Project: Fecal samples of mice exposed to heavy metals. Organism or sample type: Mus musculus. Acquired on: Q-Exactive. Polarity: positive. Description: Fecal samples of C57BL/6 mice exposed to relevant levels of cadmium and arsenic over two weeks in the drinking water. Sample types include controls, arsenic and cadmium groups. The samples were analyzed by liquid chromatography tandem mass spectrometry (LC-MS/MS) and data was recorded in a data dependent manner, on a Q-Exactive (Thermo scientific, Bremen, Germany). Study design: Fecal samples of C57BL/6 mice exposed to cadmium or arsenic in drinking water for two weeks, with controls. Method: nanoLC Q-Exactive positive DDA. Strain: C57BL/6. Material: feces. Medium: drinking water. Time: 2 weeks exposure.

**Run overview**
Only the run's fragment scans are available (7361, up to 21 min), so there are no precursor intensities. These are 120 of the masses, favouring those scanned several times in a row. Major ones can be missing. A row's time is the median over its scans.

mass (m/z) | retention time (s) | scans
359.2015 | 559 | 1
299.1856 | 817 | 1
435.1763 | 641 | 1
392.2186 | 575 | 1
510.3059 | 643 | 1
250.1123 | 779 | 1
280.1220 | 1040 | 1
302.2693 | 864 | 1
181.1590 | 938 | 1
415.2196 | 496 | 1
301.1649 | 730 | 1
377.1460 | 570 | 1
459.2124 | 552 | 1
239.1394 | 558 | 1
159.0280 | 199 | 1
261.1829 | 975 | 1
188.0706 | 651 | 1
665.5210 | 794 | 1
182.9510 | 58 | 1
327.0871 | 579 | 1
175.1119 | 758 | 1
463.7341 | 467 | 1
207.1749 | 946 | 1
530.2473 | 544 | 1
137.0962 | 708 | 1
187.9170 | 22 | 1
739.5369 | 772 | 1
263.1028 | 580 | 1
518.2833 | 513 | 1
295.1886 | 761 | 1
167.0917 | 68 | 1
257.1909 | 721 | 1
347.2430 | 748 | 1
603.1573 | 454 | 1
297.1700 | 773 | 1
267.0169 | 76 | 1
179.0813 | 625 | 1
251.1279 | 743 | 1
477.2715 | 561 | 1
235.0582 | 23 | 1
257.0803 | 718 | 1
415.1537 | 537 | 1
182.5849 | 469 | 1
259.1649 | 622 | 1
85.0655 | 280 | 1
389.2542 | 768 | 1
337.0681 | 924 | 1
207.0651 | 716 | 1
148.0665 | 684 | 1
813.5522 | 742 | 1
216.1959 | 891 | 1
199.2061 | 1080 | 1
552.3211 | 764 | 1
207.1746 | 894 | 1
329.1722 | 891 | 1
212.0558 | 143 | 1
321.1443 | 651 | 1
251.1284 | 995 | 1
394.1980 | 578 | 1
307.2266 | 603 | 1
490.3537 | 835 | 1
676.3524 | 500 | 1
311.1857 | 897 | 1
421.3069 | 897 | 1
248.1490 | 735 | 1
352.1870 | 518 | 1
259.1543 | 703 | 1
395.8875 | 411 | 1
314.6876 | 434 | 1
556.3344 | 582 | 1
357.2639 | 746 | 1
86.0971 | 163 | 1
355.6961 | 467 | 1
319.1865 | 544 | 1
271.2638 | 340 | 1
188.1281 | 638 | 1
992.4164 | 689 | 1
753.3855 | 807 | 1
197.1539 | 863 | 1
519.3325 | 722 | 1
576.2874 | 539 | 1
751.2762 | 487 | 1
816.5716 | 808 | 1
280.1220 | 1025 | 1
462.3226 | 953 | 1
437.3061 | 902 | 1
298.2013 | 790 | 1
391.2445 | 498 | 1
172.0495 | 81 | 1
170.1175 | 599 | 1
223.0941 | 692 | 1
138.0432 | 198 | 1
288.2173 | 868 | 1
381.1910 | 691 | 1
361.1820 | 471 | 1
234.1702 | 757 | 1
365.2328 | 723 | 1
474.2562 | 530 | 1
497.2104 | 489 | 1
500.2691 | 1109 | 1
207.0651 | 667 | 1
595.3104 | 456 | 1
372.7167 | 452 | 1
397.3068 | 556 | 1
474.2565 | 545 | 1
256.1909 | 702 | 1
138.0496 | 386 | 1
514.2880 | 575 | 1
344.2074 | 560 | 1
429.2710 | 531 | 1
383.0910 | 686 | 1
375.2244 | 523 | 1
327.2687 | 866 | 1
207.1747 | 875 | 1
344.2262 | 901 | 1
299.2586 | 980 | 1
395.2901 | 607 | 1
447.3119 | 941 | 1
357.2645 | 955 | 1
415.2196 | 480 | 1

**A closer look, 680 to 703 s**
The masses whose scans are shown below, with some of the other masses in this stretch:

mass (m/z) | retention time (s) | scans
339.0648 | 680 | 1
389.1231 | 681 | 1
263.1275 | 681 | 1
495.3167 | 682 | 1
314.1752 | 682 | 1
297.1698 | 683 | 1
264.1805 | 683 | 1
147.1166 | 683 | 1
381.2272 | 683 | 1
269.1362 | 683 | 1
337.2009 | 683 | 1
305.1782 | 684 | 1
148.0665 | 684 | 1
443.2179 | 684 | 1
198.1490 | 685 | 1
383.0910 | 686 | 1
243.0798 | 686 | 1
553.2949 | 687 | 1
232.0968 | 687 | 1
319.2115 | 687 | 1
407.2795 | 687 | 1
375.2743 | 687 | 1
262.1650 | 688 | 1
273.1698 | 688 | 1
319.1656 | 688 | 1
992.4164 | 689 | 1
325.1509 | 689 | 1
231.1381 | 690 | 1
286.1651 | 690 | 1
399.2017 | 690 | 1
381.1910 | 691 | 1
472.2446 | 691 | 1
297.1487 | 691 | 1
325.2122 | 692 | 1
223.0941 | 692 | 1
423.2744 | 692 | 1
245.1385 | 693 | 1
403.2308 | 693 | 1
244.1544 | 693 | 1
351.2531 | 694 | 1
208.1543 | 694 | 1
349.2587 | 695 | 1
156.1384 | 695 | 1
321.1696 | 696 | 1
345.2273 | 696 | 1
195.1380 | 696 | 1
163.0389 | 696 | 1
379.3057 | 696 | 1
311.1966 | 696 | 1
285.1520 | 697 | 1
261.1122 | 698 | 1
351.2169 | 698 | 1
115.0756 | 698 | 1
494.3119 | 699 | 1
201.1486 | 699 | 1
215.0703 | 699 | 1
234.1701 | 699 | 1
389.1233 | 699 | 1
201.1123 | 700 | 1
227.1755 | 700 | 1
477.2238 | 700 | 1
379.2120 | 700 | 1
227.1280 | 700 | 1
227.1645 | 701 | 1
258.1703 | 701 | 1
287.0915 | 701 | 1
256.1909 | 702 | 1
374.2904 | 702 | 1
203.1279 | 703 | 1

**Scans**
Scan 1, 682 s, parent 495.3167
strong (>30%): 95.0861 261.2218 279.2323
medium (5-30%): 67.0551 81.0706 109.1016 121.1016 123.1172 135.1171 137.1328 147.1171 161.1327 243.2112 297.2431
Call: Ion C24H47O10+, likely [M+H]+ of C24H46O10; structure open. Estimated probability 0.77.
Assigned peaks: 297.2431 C18H33O3+; 261.2218 C18H29O+; 243.2112 C18H27+; 161.1327 C12H17+; 147.1171 C11H15+; 137.1328 C10H17+; 135.1171 C10H15+; 123.1172 C9H15+; 121.1016 C9H13+; 109.1016 C8H13+; 95.0861 C7H11+; 81.0706 C6H9+; 67.0551 C5H7+

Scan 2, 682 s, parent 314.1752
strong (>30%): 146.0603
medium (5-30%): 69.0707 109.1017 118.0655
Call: Ion formula C19H24NO3+; adduct and structure open. Estimated probability 0.98.
Assigned peaks: 146.0603 C9H8NO+; 118.0655 C8H8N+; 109.1017 C8H13+; 69.0707 C5H9+

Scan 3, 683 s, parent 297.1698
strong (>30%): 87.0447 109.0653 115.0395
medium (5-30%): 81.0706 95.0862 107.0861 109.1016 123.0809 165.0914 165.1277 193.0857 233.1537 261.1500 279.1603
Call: Best ion formula, uncertain: C16H25O5+. A better scan would help confirm this. Estimated probability 0.89.
Assigned peaks: 279.1603 C16H23O4+ loss of H2O; 261.1500 C16H21O3+ loss of 2 H2O; 233.1537 C15H21O2+ loss of CH2O2 + H2O; 165.1277 C11H17O+; 165.0914 C10H13O2+; 123.0809 C8H11O+; 115.0395 C5H7O3+; 109.1016 C8H13+; 109.0653 C7H9O+; 107.0861 C8H11+; 95.0862 C7H11+; 87.0447 C4H7O2+; 81.0706 C6H9+

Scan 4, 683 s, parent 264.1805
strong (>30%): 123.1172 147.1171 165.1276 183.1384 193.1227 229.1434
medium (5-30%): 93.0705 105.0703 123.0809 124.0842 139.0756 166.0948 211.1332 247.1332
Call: Ion C12H26NO5+, likely [M+NH4]+ of C12H22O5; structure open. Estimated probability 0.96.
Assigned peaks: 229.1434 C12H21O4+ loss of H2O + NH3; 211.1332 C12H19O3+ loss of 2 H2O + NH3; 193.1227 C12H17O2+; 183.1384 C11H19O2+; 165.1276 C11H17O+; 147.1171 C11H15+; 139.0756 C8H11O2+; 123.1172 C9H15+; 123.0809 C8H11O+; 105.0703 C8H9+; 93.0705 C7H9+

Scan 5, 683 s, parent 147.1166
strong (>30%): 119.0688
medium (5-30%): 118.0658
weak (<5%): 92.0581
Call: Best ion formula, uncertain: C11H15+. May be an in-source fragment. Some main peaks are unassigned, so the spectrum may be mixed.

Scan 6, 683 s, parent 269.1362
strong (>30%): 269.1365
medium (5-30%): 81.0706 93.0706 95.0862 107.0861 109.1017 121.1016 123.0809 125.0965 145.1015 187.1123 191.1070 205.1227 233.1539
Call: Ion C12H22NaO5+, likely [M+Na]+ of C12H22O5; structure open. This ion alone may not settle the call. Estimated probability 0.91.
Assigned peaks: 269.1365 C12H22NaO5+ precursor; 191.1070 C12H15O2+; 145.1015 C11H13+; 125.0965 C8H13O+; 123.0809 C8H11O+; 121.1016 C9H13+; 109.1017 C8H13+; 107.0861 C8H11+; 95.0862 C7H11+; 93.0706 C7H9+; 81.0706 C6H9+

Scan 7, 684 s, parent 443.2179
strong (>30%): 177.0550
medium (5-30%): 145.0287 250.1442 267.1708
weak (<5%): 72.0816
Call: Level 3: related to the [M+H]+ ion of Diferuloyl putrescine, COc1cc(C=CC(=O)NCCCCNC(=O)C=Cc2ccc(O)c(OC)c2)ccc1O, with +H2 (+2.0157 Da). (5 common, 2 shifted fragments) So [M+H]+ of C24H30N2O6. Likely change: two more hydrogens (a reduced form). Treat the relationship as a lead only.
Assigned peaks: 267.1708 C14H23N2O3+; 250.1442 C14H20NO3+; 177.0550 C10H9O3+; 145.0287 C9H5O2+

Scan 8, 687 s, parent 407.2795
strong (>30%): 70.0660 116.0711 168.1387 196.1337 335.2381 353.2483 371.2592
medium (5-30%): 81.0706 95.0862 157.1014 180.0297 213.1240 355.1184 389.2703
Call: Neutral losses: H2O to 389.2703, 2 H2O to 371.2592, 3 H2O to 353.2483. Low-mass fragments fit 157.1014 C12H13+, 116.0711 C5H10NO2+, 95.0862 C7H11+, 81.0706 C6H9+, 70.0660 C4H8N+. Possible markers: 70.0660 (proline immonium).

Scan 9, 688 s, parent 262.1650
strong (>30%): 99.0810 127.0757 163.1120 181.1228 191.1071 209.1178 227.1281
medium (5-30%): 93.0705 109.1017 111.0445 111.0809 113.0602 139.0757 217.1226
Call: C12H20O5, [M+NH4]+: 4-Oxododecanedioic acid or an isomer (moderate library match). C(CC(=O)CCCCCCCC(=O)O)C(=O)O In shorthand, FA 12:2;O3.
Assigned peaks: 227.1281 C12H19O4+ loss of H2O + NH3; 209.1178 C12H17O3+ loss of 2 H2O + NH3; 191.1071 C12H15O2+; 181.1228 C11H17O2+; 163.1120 C11H15O+; 111.0809 C7H11O+; 111.0445 C6H7O2+; 109.1017 C8H13+; 93.0705 C7H9+

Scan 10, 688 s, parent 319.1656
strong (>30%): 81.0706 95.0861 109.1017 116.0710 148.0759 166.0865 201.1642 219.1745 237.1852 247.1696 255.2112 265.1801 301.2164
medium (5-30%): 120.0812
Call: Ion C17H23N2O4+, likely [M+H]+ of C17H22N2O4; structure open. Estimated probability 0.80. Class: Carboxylic acids and derivatives.
Assigned peaks: 247.1696 C16H23O2+ loss of CN2O2; 219.1745 C15H23O+ loss of C2N2O3; 201.1642 C15H21+; 166.0865 C9H12NO2+; 148.0759 C9H10NO+; 120.0812 C8H10N+; 116.0710 C5H10NO2+; 109.1017 C8H13+; 95.0861 C7H11+; 81.0706 C6H9+

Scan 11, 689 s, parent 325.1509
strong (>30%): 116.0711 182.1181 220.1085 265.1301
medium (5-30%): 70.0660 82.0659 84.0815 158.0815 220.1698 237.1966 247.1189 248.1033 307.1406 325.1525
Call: Ion C14H21N4O5+, likely [M+H]+ of C14H20N4O5; structure open. Estimated probability 0.90.
Assigned peaks: 325.1525 C14H21N4O5+ precursor; 307.1406 C14H19N4O4+ loss of H2O; 265.1301 C12H17N4O3+ loss of C2H4O2; 248.1033 C12H14N3O3+ loss of C2H7NO2; 247.1189 C12H15N4O2+ loss of C2H6O3; 220.1698 C12H20N4+•; 220.1085 C11H14N3O2+; 182.1181 C10H16NO2+; 158.0815 C7H12NO3+; 116.0711 C5H10NO2+; 84.0815 C5H10N+; 82.0659 C5H8N+; 70.0660 C4H8N+

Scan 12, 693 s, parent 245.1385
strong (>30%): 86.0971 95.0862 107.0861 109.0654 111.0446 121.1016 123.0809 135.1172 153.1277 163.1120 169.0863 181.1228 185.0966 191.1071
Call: Elutes with scan 9, and together they fit one molecule, C12H20O5, as [M+NH4]+ there and [M+H]+ here. From this scan alone: Neutral losses: 3 H2O to 191.1071, CH2O2 + H2O to 181.1228. Low-mass fragments fit 135.1172 C10H15+, 121.1016 C9H13+, 111.0446 C6H7O2+, 109.0654 C7H9O+, 107.0861 C8H11+, 95.0862 C7H11+, 86.0971 C5H12N+. Possible markers: 86.0971 (leucine or isoleucine immonium).

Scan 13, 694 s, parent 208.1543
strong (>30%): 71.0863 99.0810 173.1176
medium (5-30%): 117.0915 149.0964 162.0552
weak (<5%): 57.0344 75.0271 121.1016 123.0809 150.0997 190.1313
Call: Tentatively [(2R)-2,3-dihydroxypropyl] hexanoate, CCCCCC(=O)OCC(O)CO (C9H18O4, [M+NH4]+). Estimated probability 0.53.
Candidates for C9H18O4 [M+NH4]+, with the chance of each: [(2R)-2,3-dihydroxypropyl] hexanoate, CCCCCC(=O)OCC(O)CO 0.53; not listed 0.47
Assigned peaks: 173.1176 C9H17O3+ loss of H2O + NH3; 117.0915 C6H13O2+ loss of C3H9NO2; 99.0810 C6H11O+; 71.0863 C5H11+

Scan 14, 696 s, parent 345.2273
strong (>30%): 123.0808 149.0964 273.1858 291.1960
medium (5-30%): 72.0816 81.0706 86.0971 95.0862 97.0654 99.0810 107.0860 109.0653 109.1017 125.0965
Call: Neutral losses: 3 H2O to 291.1960. Low-mass fragments fit 109.1017 C8H13+, 109.0653 C7H9O+, 107.0860 C8H11+, 99.0810 C6H11O+, 97.0654 C6H9O+, 95.0862 C7H11+, 86.0971 C5H12N+, 81.0706 C6H9+, 72.0816 C4H10N+.

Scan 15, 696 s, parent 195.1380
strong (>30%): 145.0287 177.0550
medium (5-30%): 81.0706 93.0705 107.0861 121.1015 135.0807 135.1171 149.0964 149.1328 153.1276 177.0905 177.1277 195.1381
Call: Ion formula C12H19O2+; adduct and structure open. Some main peaks are unassigned, so the spectrum may be mixed.

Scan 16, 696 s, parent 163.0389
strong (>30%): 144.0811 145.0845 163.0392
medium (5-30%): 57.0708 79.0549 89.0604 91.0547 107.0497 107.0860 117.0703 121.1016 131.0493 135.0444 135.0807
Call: Best ion formula, uncertain: C9H7O3+. A better scan would help confirm this. Some main peaks are unassigned, so the spectrum may be mixed.

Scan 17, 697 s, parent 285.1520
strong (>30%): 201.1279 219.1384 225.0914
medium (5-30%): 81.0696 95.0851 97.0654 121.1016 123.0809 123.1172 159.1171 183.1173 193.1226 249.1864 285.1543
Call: Ion C15H25O3S+, likely [M+H]+ of C15H24O3S; structure open. Estimated probability 0.70.
Candidates for C15H24O3S [M+H]+, with the chance of each: CSCC1C2CCC(O2)C1CC=CCCCC(=O)O 0.19; not listed 0.81
Assigned peaks: 285.1543 C15H25O3S+ precursor; 219.1384 C14H19O2+; 201.1279 C14H17O+; 193.1226 C12H17O2+ loss of C3H8OS; 183.1173 C14H15+; 159.1171 C12H15+; 123.1172 C9H15+; 123.0809 C8H11O+; 121.1016 C9H13+; 97.0654 C6H9O+; 95.0851 C7H11+; 81.0696 C6H9+

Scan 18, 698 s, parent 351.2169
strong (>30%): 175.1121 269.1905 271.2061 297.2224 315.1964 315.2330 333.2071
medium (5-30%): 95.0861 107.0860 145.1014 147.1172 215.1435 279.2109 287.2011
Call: Ion C20H31O5+, likely [M+H]+ of C20H30O5; structure open. Estimated probability 0.79.
Assigned peaks: 333.2071 C20H29O4+ loss of H2O; 315.1964 C20H27O3+ loss of 2 H2O; 287.2011 C19H27O2+ loss of CH2O2 + H2O; 271.2061 C19H27O+ loss of CH4O4; 269.1905 C19H25O+; 215.1435 C15H19O+; 175.1121 C12H15O+; 147.1172 C11H15+; 145.1014 C11H13+; 107.0860 C8H11+; 95.0861 C7H11+

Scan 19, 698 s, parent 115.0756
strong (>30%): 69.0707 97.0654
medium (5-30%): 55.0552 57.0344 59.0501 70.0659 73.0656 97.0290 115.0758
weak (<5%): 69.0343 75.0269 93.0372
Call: Neutral losses: H2O to 97.0654, C2H2O to 73.0656, CH2O2 to 69.0707, C2H4O2 to 55.0552. Low-mass fragments fit 97.0654 C6H9O+, 73.0656 C4H9O+, 70.0659 C4H8N+, 69.0707 C5H9+, 59.0501 C3H7O+, 57.0344 C3H5O+, 55.0552 C4H7+.

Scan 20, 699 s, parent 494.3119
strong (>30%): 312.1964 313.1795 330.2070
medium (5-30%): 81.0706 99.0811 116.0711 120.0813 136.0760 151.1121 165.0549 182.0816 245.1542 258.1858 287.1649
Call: Ion C27H44NO7+, likely [M+H]+ of C27H43NO7; structure open. Estimated probability 0.71.
Assigned peaks: 330.2070 C20H28NO3+; 287.1649 C18H23O3+; 258.1858 C17H24NO+; 245.1542 C16H21O2+; 182.0816 C9H12NO3+; 165.0549 C9H9O3+; 151.1121 C10H15O+; 136.0760 C8H10NO+; 120.0813 C8H10N+; 116.0711 C5H10NO2+; 99.0811 C6H11O+; 81.0706 C6H9+

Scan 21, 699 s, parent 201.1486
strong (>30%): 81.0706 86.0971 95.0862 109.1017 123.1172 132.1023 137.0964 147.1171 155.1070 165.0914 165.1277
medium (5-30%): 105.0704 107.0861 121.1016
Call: Neutral losses: 2 H2O to 165.1277, C2H6O to 155.1070, 3 H2O to 147.1171. Low-mass fragments fit 123.1172 C9H15+, 109.1017 C8H13+, 95.0862 C7H11+, 81.0706 C6H9+.

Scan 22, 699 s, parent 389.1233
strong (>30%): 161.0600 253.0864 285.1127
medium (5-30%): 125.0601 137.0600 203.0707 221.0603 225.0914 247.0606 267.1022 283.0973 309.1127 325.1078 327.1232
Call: Ion C20H21O8+, likely [M+H]+ of C20H20O8; structure open. Estimated probability 0.85.
Candidates for C20H20O8 [M+H]+, with the chance of each: COc1cc(C2OC(O)C3C(c4ccc(O)c(OC)c4)OC(=O)C23)ccc1O 0.11; not listed 0.89
Assigned peaks: 327.1232 C19H19O5+ loss of CH2O3; 325.1078 C19H17O5+ loss of CH2O2 + H2O; 309.1127 C19H17O4+ loss of CH4O4; 285.1127 C17H17O4+; 283.0973 C17H15O4+; 267.1022 C17H15O3+; 253.0864 C16H13O3+; 247.0606 C13H11O5+; 225.0914 C15H13O2+; 221.0603 C15H9O2+; 203.0707 C12H11O3+; 161.0600 C10H9O2+; 137.0600 C8H9O2+; 125.0601 C7H9O2+

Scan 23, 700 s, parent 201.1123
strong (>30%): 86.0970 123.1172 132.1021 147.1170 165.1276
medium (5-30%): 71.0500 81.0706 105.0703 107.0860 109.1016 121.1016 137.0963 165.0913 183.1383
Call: Neutral losses: 2 H2O to 165.0913, CH2O2 + H2O to 137.0963. Low-mass fragments fit 147.1170 C11H15+, 123.1172 C9H15+, 121.1016 C9H13+, 109.1016 C8H13+, 107.0860 C8H11+, 81.0706 C6H9+, 71.0500 C4H7O+.

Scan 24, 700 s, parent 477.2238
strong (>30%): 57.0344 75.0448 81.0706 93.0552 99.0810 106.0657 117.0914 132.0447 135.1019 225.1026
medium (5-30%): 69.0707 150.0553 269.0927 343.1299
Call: Ion C24H33N2O8+, likely [M+H]+ of C24H32N2O8; structure open. Estimated probability 0.73.
Assigned peaks: 343.1299 C18H19N2O5+; 269.0927 C15H13N2O3+; 225.1026 C14H13N2O+; 150.0553 C8H8NO2+; 135.1019 C6H15O3+; 132.0447 C8H6NO+; 117.0914 C6H13O2+; 106.0657 C7H8N+; 99.0810 C6H11O+; 93.0552 C3H9O3+; 81.0706 C6H9+; 75.0448 C3H7O2+; 69.0707 C5H9+; 57.0344 C3H5O+

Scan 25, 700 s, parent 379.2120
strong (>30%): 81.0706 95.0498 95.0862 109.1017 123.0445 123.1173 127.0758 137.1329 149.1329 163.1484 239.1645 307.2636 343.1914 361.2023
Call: Ranked ion formulas (unconfirmed): C21H31O6+ 0.89. If right, neutral C21H30O6, [M+H]+. If C21H31O6+: assigned ions: 361.2023 C21H29O5+, 343.1914 C21H27O4+, 239.1645 C14H23O3+, 163.1484 C12H19+, 149.1329 C11H17+, 137.1329 C10H17+, 127.0758 C7H11O2+, 123.1173 C9H15+, 123.0445 C7H7O2+, 109.1017 C8H13+, 95.0862 C7H11+, 95.0498 C6H7O+, 81.0706 C6H9+. Neutral losses: H2O to 361.2023, 2 H2O to 343.1914.

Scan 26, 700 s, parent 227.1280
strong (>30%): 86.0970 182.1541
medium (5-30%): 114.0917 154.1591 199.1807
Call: Low-mass fragments fit 86.0970 C5H12N+. Possible markers: 86.0970 (leucine or isoleucine immonium).

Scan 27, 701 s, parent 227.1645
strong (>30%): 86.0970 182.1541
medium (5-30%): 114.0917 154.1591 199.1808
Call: Low-mass fragments fit 154.1591 C10H20N+.

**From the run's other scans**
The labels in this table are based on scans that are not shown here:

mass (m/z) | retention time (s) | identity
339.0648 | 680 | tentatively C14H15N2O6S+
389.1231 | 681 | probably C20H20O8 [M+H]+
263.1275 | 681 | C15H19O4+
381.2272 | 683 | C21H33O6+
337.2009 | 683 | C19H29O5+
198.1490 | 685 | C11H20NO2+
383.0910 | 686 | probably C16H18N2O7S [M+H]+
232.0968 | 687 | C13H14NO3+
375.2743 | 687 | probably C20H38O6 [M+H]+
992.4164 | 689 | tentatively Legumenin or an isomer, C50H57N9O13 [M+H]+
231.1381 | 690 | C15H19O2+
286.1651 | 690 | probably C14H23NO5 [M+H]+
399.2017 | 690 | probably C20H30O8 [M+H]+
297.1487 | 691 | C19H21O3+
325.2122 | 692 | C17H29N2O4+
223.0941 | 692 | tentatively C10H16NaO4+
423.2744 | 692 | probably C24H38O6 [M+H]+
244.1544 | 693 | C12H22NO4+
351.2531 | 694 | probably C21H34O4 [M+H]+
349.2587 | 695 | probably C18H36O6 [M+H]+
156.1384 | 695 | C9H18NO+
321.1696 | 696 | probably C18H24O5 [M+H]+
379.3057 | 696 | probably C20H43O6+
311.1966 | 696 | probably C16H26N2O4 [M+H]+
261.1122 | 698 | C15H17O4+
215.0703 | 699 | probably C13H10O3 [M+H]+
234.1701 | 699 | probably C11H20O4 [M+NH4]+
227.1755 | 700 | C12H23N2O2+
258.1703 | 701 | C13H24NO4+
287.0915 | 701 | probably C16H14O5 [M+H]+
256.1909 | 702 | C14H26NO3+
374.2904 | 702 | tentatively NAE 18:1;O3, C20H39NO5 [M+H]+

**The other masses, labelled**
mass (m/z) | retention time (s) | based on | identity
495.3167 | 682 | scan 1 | probably C24H46O10 [M+H]+
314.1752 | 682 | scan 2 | C19H24NO3+
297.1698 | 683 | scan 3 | tentatively C16H25O5+
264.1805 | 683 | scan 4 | probably C12H22O5 [M+NH4]+
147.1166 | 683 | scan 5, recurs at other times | tentatively C11H15+ (the spectrum may be mixed) (perhaps background, or a peak's tail)
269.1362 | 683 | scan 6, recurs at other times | probably C12H22O5 [M+Na]+ (perhaps background, or a peak's tail)
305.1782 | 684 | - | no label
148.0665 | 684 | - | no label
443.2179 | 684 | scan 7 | probably C24H30N2O6 [M+H]+
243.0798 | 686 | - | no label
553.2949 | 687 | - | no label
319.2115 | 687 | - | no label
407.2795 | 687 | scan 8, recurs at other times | no label (perhaps background, or a peak's tail)
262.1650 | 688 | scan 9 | tentatively 4-Oxododecanedioic acid or an isomer, C12H20O5 [M+NH4]+
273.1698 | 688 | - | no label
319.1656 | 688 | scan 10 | probably C17H22N2O4 [M+H]+
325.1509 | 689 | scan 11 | probably C14H20N4O5 [M+H]+
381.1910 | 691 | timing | probably [M+H-H2O]+ of the molecule that gives 399.2017 (C20H30O8)
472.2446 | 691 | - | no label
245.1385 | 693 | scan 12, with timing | probably [M+H]+ of the molecule that gives 262.1650 (tentatively 4-Oxododecanedioic acid or an isomer)
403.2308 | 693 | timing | probably [2M+Na]+ of the molecule that gives 208.1543 (tentatively [(2R)-2,3-dihydroxypropyl] hexanoate)
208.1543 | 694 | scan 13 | tentatively [(2R)-2,3-dihydroxypropyl] hexanoate, C9H18O4 [M+NH4]+
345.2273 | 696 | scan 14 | no label
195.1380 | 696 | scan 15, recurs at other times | probably C12H19O2+ (the spectrum may be mixed) (perhaps background, or a peak's tail)
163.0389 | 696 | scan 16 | tentatively C9H7O3+ (the spectrum may be mixed)
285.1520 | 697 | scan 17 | probably C15H24O3S [M+H]+
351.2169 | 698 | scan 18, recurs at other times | probably C20H30O5 [M+H]+ (perhaps background, or a peak's tail)
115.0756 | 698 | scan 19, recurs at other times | no label (perhaps background, or a peak's tail)
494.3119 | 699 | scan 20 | probably C27H43NO7 [M+H]+
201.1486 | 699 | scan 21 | no label
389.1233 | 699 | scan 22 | probably C20H20O8 [M+H]+
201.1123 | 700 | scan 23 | no label
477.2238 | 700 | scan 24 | probably C24H32N2O8 [M+H]+
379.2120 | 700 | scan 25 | no label
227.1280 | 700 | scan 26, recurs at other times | no label (perhaps background, or a peak's tail)
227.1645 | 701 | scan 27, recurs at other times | no label (perhaps background, or a peak's tail)
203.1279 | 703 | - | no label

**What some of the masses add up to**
- At 688 s, 2 masses probably come from one molecule, tentatively 4-Oxododecanedioic acid or an isomer (C12H20O5): 262.1650 [M+NH4]+ and 245.1385 [M+H]+.
- At 690 s, 2 masses probably come from one molecule, C20H30O8: 399.2017 [M+H]+ and 381.1910 [M+H-H2O]+.
- At 694 s, 2 masses probably come from one molecule, tentatively [(2R)-2,3-dihydroxypropyl] hexanoate (C9H18O4): 208.1543 [M+NH4]+ and 403.2308 [2M+Na]+.